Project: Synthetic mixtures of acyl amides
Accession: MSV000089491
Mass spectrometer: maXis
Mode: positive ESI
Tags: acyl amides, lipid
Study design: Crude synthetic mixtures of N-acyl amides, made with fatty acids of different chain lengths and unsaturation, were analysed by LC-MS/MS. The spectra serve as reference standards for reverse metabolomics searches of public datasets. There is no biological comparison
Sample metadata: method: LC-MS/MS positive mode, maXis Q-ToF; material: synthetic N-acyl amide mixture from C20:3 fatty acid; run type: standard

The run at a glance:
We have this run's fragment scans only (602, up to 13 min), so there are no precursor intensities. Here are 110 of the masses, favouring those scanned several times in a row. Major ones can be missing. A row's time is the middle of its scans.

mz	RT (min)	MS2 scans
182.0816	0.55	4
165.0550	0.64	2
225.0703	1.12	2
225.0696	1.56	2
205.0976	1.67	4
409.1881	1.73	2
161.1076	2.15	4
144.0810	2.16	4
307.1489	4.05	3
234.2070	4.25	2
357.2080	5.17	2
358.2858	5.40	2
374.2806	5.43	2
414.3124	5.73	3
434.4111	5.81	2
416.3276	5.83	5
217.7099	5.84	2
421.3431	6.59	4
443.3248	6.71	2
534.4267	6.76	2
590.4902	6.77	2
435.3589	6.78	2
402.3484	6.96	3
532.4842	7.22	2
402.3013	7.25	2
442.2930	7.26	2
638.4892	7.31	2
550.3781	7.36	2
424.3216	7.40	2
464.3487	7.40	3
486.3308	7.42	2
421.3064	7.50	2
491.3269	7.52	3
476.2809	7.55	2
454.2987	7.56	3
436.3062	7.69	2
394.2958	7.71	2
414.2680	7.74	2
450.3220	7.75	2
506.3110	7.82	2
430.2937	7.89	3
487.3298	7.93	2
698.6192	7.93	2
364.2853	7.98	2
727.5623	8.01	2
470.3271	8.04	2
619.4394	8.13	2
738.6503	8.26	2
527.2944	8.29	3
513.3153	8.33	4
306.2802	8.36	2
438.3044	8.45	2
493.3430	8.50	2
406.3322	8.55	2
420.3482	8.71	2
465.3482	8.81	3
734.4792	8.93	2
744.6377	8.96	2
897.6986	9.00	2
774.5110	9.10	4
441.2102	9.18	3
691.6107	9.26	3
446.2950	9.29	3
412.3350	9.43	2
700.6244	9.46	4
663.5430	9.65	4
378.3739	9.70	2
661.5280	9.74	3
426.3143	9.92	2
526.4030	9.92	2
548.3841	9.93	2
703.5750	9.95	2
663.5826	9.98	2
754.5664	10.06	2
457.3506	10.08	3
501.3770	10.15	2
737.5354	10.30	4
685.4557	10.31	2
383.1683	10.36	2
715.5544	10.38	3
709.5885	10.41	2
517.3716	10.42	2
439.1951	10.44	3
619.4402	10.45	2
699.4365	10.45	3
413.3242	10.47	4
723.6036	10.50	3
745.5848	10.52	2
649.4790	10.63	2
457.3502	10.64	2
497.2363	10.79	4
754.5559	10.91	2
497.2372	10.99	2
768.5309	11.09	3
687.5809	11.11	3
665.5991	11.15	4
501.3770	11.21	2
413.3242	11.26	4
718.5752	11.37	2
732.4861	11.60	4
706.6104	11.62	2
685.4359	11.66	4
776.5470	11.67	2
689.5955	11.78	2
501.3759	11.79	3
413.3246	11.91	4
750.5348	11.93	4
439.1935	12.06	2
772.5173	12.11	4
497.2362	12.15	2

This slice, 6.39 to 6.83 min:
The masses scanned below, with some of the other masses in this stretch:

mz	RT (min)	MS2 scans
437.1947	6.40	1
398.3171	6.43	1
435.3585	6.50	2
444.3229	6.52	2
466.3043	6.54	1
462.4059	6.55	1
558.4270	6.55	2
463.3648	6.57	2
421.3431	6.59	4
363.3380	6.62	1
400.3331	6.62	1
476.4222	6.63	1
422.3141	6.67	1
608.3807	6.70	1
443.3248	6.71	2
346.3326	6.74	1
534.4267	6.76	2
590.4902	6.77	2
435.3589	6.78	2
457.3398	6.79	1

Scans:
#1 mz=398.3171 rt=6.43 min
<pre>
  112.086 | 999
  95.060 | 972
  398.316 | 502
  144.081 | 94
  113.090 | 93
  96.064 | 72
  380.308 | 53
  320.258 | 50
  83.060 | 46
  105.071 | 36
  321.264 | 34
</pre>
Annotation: Ion C25H40N3O+, likely [M+H]+ of C25H39N3O; structure open. Confidence 0.94. Likely class: Fatty Acyls.
Peak assignments: 83.060 C4H7N2+; 95.060 C5H7N2+; 112.086 C5H10N3+; 380.308 C25H38N3+ loss of H2O; 398.316 C25H40N3O+ precursor

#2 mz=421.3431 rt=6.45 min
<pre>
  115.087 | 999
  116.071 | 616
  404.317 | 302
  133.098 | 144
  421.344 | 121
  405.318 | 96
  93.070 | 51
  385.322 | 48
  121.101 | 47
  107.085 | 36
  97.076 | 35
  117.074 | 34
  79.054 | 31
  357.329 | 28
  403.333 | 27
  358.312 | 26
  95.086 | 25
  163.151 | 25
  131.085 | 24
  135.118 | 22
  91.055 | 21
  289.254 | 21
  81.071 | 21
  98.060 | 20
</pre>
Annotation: Ion C25H45N2O3+, likely [M+H]+ of C25H44N2O3; structure open. Confidence 0.99. Likely class: Carboxylic acids and derivatives.
Peak assignments: 93.070 C7H9+; 115.087 C5H11N2O+; 116.071 C5H10NO2+; 121.101 C9H13+; 133.098 C5H13N2O2+; 385.322 C25H41N2O+ loss of 2 H2O; 404.317 C25H42NO3+ loss of NH3; 421.344 C25H45N2O3+ precursor

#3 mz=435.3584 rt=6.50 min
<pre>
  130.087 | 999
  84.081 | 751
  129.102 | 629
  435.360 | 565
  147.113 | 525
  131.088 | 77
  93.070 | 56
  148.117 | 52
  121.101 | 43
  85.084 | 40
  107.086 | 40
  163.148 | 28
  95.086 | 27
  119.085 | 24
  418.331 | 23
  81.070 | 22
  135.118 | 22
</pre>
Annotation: Ion C26H47N2O3+, likely [M+H]+ of C26H46N2O3; structure open. Confidence 0.98.
Peak assignments: 84.081 C5H10N+; 93.070 C7H9+; 121.101 C9H13+; 129.102 C6H13N2O+; 130.087 C6H12NO2+; 147.113 C6H15N2O2+; 435.360 C26H47N2O3+ precursor

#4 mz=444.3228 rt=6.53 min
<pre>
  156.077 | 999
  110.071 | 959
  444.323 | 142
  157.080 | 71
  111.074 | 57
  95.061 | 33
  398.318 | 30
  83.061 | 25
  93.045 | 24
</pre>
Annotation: Ion C26H42N3O3+, likely [M+H]+ of C26H41N3O3; structure open. Confidence 1.00. Likely class: Carboxylic acids and derivatives.
Peak assignments: 110.071 C5H8N3+; 156.077 C6H10N3O2+; 444.323 C26H42N3O3+ precursor

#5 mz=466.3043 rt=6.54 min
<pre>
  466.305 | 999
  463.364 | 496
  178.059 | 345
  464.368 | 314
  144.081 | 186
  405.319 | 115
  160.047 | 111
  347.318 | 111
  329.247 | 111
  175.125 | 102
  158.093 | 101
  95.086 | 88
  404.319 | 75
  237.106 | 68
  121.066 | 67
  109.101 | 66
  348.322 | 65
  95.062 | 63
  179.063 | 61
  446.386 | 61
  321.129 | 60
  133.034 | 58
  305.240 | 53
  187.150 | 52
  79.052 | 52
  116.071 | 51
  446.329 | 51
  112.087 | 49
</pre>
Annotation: Elutes with scan 4, and the two masses fit one molecule, C26H41N3O3, as [M+H]+ there and [M+Na]+ here. Without that clue: Fragments with one fitting formula: 158.093 C6H12N3O2+, 116.071 C5H10NO2+, 112.087 C5H10N3+, 95.086 C7H11+.

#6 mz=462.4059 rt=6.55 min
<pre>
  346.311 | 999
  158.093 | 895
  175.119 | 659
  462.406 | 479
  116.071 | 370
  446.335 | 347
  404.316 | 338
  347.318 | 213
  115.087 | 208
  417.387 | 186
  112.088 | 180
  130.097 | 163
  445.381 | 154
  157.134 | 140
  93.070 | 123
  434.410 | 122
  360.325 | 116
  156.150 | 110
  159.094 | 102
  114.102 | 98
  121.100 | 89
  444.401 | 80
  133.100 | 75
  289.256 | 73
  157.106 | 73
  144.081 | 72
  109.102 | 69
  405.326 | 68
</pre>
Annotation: Best ion formula, uncertain: C28H52N3O2+. Confidence 0.67.
Peak assignments: 93.070 C7H9+; 112.088 C5H10N3+; 114.102 C5H12N3+; 115.087 C5H11N2O+; 116.071 C5H10NO2+; 130.097 C5H12N3O+; 156.150 C8H18N3+; 157.134 C8H17N2O+; 158.093 C6H12N3O2+; 346.311 C23H40NO+; 347.318 C23H41NO+•; 434.410 C27H52N3O+ loss of CO; 445.381 C28H49N2O2+ loss of NH3; 462.406 C28H52N3O2+ precursor

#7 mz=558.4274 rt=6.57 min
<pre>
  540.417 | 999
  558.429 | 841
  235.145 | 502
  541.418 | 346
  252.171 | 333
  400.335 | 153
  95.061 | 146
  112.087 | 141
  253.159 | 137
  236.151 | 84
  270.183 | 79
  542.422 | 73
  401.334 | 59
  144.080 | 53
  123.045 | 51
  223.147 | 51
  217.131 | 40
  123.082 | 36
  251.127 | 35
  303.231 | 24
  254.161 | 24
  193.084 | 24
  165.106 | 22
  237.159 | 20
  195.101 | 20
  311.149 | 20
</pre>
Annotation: Losses from the precursor: H2O to 540.417. Fragments with one fitting formula: 123.045 C7H7O2+, 112.087 C5H10N3+, 95.061 C5H7N2+.

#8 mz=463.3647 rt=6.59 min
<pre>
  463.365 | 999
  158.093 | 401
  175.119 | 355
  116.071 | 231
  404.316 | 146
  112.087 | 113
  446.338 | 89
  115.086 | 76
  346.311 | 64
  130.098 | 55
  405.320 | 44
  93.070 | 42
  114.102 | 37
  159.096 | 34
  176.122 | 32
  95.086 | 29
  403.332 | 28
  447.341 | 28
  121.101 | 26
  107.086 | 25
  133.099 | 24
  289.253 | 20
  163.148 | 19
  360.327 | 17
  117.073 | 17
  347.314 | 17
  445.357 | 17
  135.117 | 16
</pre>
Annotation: Ion C26H47N4O3+, likely [M+H]+ of C26H46N4O3; structure open. Confidence 0.97. Likely class: Carboxylic acids and derivatives.
Peak assignments: 93.070 C7H9+; 95.086 C7H11+; 107.086 C8H11+; 112.087 C5H10N3+; 114.102 C5H12N3+; 115.086 C5H11N2O+; 116.071 C5H10NO2+; 121.101 C9H13+; 130.098 C5H12N3O+; 158.093 C6H12N3O2+; 163.148 C12H19+; 175.119 C6H15N4O2+; 289.253 C20H33O+; 346.311 C23H40NO+; 360.327 C24H42NO+; 403.332 C25H43N2O2+ loss of CH4N2O; 404.316 C25H42NO3+ loss of CH5N3; 446.338 C26H44N3O3+ loss of NH3; 463.365 C26H47N4O3+ precursor

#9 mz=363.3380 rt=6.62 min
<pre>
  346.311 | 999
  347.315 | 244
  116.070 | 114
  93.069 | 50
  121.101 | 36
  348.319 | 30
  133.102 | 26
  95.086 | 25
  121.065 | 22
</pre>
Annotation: Ion C23H43N2O+, likely [M+H]+ of C23H42N2O; structure open. Confidence 0.80.
Peak assignments: 346.311 C23H40NO+ loss of NH3

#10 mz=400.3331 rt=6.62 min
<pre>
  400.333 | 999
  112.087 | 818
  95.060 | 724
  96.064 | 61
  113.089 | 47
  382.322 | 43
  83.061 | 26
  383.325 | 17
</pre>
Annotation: Composition C25H42N3O+; not identified further. Confidence 1.00. Likely class: Fatty Acyls.
Peak assignments: 95.060 C5H7N2+; 112.087 C5H10N3+; 382.322 C25H40N3+ loss of H2O; 400.333 C25H42N3O+ precursor

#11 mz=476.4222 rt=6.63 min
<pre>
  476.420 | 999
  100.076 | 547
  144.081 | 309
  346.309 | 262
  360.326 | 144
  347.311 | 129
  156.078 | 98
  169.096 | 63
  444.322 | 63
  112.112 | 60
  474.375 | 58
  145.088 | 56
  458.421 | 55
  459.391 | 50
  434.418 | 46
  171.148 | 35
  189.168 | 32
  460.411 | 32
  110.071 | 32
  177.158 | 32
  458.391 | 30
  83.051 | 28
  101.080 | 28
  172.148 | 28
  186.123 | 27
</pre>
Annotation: Best ion formula, uncertain: C29H54N3O2+. Confidence 0.66.
Peak assignments: 100.076 C5H10NO+; 110.071 C5H8N3+; 112.112 C7H14N+; 156.078 C6H10N3O2+; 186.123 C8H16N3O2+; 360.326 C24H42NO+; 476.420 C29H54N3O2+ precursor

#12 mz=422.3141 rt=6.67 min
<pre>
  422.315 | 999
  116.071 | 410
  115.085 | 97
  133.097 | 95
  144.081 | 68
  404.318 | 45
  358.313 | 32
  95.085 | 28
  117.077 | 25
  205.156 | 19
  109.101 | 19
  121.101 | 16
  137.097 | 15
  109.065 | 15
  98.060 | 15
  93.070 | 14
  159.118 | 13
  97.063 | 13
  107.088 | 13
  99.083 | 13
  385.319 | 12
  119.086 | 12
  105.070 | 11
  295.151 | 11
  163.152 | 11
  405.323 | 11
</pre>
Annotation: Composition C25H41N3NaO+; not identified further. Another ion of the same compound would help confirm this.

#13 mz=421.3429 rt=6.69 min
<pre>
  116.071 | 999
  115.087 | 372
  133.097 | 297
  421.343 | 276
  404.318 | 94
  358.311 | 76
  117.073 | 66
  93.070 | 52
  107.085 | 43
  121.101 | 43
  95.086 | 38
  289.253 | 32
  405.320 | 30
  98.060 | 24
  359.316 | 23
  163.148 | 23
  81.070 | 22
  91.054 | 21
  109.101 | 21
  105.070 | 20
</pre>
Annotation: Ion C25H45N2O3+, likely [M+H]+ of C25H44N2O3; structure open. Confidence 0.99. Likely class: Carboxylic acids and derivatives.
Peak assignments: 93.070 C7H9+; 107.085 C8H11+; 115.087 C5H11N2O+; 116.071 C5H10NO2+; 121.101 C9H13+; 133.097 C5H13N2O2+; 358.311 C24H40NO+ loss of CH5NO2; 404.318 C25H42NO3+ loss of NH3; 421.343 C25H45N2O3+ precursor

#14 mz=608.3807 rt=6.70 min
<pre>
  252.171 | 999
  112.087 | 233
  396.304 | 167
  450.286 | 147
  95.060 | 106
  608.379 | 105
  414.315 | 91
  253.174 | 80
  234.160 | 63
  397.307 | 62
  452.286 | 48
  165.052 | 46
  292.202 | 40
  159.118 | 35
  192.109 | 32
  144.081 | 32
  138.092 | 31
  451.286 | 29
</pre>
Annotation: Fragments with one fitting formula: 112.087 C5H10N3+, 95.060 C5H7N2+.

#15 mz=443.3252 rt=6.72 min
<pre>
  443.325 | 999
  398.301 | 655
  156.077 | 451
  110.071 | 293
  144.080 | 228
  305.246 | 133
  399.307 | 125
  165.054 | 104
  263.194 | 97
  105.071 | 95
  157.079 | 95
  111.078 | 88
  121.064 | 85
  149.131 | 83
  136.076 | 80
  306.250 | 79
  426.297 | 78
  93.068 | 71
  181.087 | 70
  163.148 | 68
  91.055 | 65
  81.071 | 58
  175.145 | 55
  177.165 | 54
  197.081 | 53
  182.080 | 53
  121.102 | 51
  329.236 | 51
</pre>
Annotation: Best ion formula, uncertain: C25H44N2NaO3+.

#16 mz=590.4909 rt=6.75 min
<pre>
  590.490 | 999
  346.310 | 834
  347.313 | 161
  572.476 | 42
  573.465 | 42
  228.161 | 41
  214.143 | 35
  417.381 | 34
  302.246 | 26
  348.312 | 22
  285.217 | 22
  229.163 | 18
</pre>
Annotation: Ranked ion formulas (unconfirmed): C35H64N3O4+, score 0.89. Under C35H64N3O4+: peaks explained: 573.465 C35H61N2O4+, 346.310 C23H40NO+, 228.161 C12H22NO3+, 214.143 C11H20NO3+.

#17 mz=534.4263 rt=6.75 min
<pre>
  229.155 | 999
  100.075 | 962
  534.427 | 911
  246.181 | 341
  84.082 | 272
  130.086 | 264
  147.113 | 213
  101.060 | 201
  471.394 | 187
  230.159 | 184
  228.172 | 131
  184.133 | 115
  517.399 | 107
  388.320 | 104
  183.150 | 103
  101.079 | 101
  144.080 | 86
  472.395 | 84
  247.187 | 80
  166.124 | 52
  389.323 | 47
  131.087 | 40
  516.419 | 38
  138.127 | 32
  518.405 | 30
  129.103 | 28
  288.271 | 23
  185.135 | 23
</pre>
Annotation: Formula C31H55N3O4 ([M+H]+), rings plus double bonds: 6. No structure assigned.
Peak assignments: 84.082 C5H10N+; 100.075 C5H10NO+; 101.060 C5H9O2+; 130.086 C6H12NO2+; 147.113 C6H15N2O2+; 183.150 C10H19N2O+; 184.133 C10H18NO2+; 228.172 C11H22N3O2+; 229.155 C11H21N2O3+; 246.181 C11H24N3O3+; 388.320 C25H42NO2+; 471.394 C30H51N2O2+ loss of CH5NO2; 517.399 C31H53N2O4+ loss of NH3; 534.427 C31H56N3O4+ precursor

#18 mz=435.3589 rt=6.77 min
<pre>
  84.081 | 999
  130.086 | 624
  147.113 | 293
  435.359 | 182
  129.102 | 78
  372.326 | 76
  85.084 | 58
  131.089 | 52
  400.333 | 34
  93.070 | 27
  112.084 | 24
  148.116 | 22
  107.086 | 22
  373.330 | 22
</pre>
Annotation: Ion C26H47N2O3+, likely [M+H]+ of C26H46N2O3; structure open. Confidence 0.99. Likely class: Carboxylic acids and derivatives.
Peak assignments: 84.081 C5H10N+; 129.102 C6H13N2O+; 130.086 C6H12NO2+; 147.113 C6H15N2O2+; 372.326 C25H42NO+ loss of CH5NO2; 435.359 C26H47N2O3+ precursor

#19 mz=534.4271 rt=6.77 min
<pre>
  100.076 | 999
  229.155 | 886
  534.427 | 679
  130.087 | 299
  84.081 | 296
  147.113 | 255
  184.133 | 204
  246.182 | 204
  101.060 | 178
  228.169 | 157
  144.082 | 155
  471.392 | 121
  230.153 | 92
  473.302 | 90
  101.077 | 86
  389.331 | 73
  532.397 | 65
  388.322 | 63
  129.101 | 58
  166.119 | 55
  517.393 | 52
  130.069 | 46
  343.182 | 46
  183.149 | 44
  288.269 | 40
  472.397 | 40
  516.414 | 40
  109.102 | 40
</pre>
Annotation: Ranked ion formulas (unconfirmed): C31H56N3O4+, score 0.78. If right, neutral C31H55N3O4, [M+H]+. Under C31H56N3O4+: peaks explained: 388.322 C25H42NO2+, 288.269 C20H34N+, 246.182 C11H24N3O3+, 230.153 C15H20NO+, 229.155 C11H21N2O3+, 184.133 C10H18NO2+, 183.149 C10H19N2O+, 166.119 C5H16N3O3+, 147.113 C6H15N2O2+, 130.087 C6H12NO2+, 101.060 C5H9O2+, 100.076 C5H10NO+, 84.081 C5H10N+.

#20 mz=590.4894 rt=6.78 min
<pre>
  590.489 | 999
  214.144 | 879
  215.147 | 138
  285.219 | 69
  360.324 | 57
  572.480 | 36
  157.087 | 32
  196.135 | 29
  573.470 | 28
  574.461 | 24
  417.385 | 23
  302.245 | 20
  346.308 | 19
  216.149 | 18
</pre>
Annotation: Ranked ion formulas (unconfirmed): C35H64N3O4+, score 0.51. If right, neutral C35H63N3O4, [M+H]+. Under C35H64N3O4+: assigned product ions: 572.480 C35H62N3O3+, 285.219 C15H29N2O3+, 214.144 C11H20NO3+.

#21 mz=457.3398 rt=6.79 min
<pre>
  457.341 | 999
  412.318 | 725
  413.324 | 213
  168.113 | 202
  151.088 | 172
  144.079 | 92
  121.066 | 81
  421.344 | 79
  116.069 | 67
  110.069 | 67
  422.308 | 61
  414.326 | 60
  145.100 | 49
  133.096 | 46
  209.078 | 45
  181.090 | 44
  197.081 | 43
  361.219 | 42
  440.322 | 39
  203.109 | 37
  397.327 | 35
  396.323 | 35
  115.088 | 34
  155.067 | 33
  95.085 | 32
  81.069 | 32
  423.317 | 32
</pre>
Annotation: Elutes with scan 18, and together they fit one molecule, C26H46N2O3, as [M+H]+ there and [M+Na]+ here. That would make the ion C26H46N2NaO3+.
Peak assignments: 81.069 C6H9+; 95.085 C7H11+; 133.096 C5H13N2O2+; 151.088 C8H11N2O+; 396.323 C25H43NNaO+ loss of CH3NO2; 412.318 C25H43NNaO2+ loss of CH3NO; 421.344 C25H45N2O3+ loss of CHNa; 457.341 C26H46N2NaO3+ precursor

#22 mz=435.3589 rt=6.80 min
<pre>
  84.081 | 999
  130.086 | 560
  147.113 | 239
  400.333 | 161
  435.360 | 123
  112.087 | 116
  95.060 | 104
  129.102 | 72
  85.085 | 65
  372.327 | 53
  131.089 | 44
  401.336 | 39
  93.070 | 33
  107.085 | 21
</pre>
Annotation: Ion C26H47N2O3+, likely [M+H]+ of C26H46N2O3; structure open. Confidence 0.99. Likely class: Carboxylic acids and derivatives.
Peak assignments: 84.081 C5H10N+; 95.060 C5H7N2+; 129.102 C6H13N2O+; 130.086 C6H12NO2+; 147.113 C6H15N2O2+; 372.327 C25H42NO+ loss of CH5NO2; 435.360 C26H47N2O3+ precursor

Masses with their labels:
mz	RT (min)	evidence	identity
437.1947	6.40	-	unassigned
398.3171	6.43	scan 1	probably C25H39N3O [M+H]+
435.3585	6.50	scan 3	probably C26H46N2O3 [M+H]+
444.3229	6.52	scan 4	probably C26H41N3O3 [M+H]+
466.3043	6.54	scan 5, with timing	probably [M+Na]+ of the molecule that gives 444.3229 (C26H41N3O3)
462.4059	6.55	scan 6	tentatively C28H52N3O2+
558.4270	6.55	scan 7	unassigned
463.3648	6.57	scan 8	probably C26H46N4O3 [M+H]+
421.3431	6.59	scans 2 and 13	probably C25H44N2O3 [M+H]+
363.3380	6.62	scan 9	probably C23H42N2O [M+H]+
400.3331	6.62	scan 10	C25H42N3O+
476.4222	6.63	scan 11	tentatively C29H54N3O2+
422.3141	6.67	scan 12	probably C25H41N3NaO+
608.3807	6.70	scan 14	unassigned
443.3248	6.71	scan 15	tentatively C25H44N2NaO3+
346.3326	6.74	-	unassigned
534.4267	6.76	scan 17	probably C31H55N3O4 [M+H]+
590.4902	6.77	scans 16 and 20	unassigned
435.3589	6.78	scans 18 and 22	probably C26H46N2O3 [M+H]+
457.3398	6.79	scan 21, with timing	probably [M+Na]+ of the molecule that gives 435.3589 (C26H46N2O3)

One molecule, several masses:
- At 6.52 min, 2 masses probably come from one molecule, C26H41N3O3: 444.3229 [M+H]+ and 466.3043 [M+Na]+.
- At 6.78 min, 2 masses probably come from one molecule, C26H46N2O3: 435.3589 [M+H]+ and 457.3398 [M+Na]+.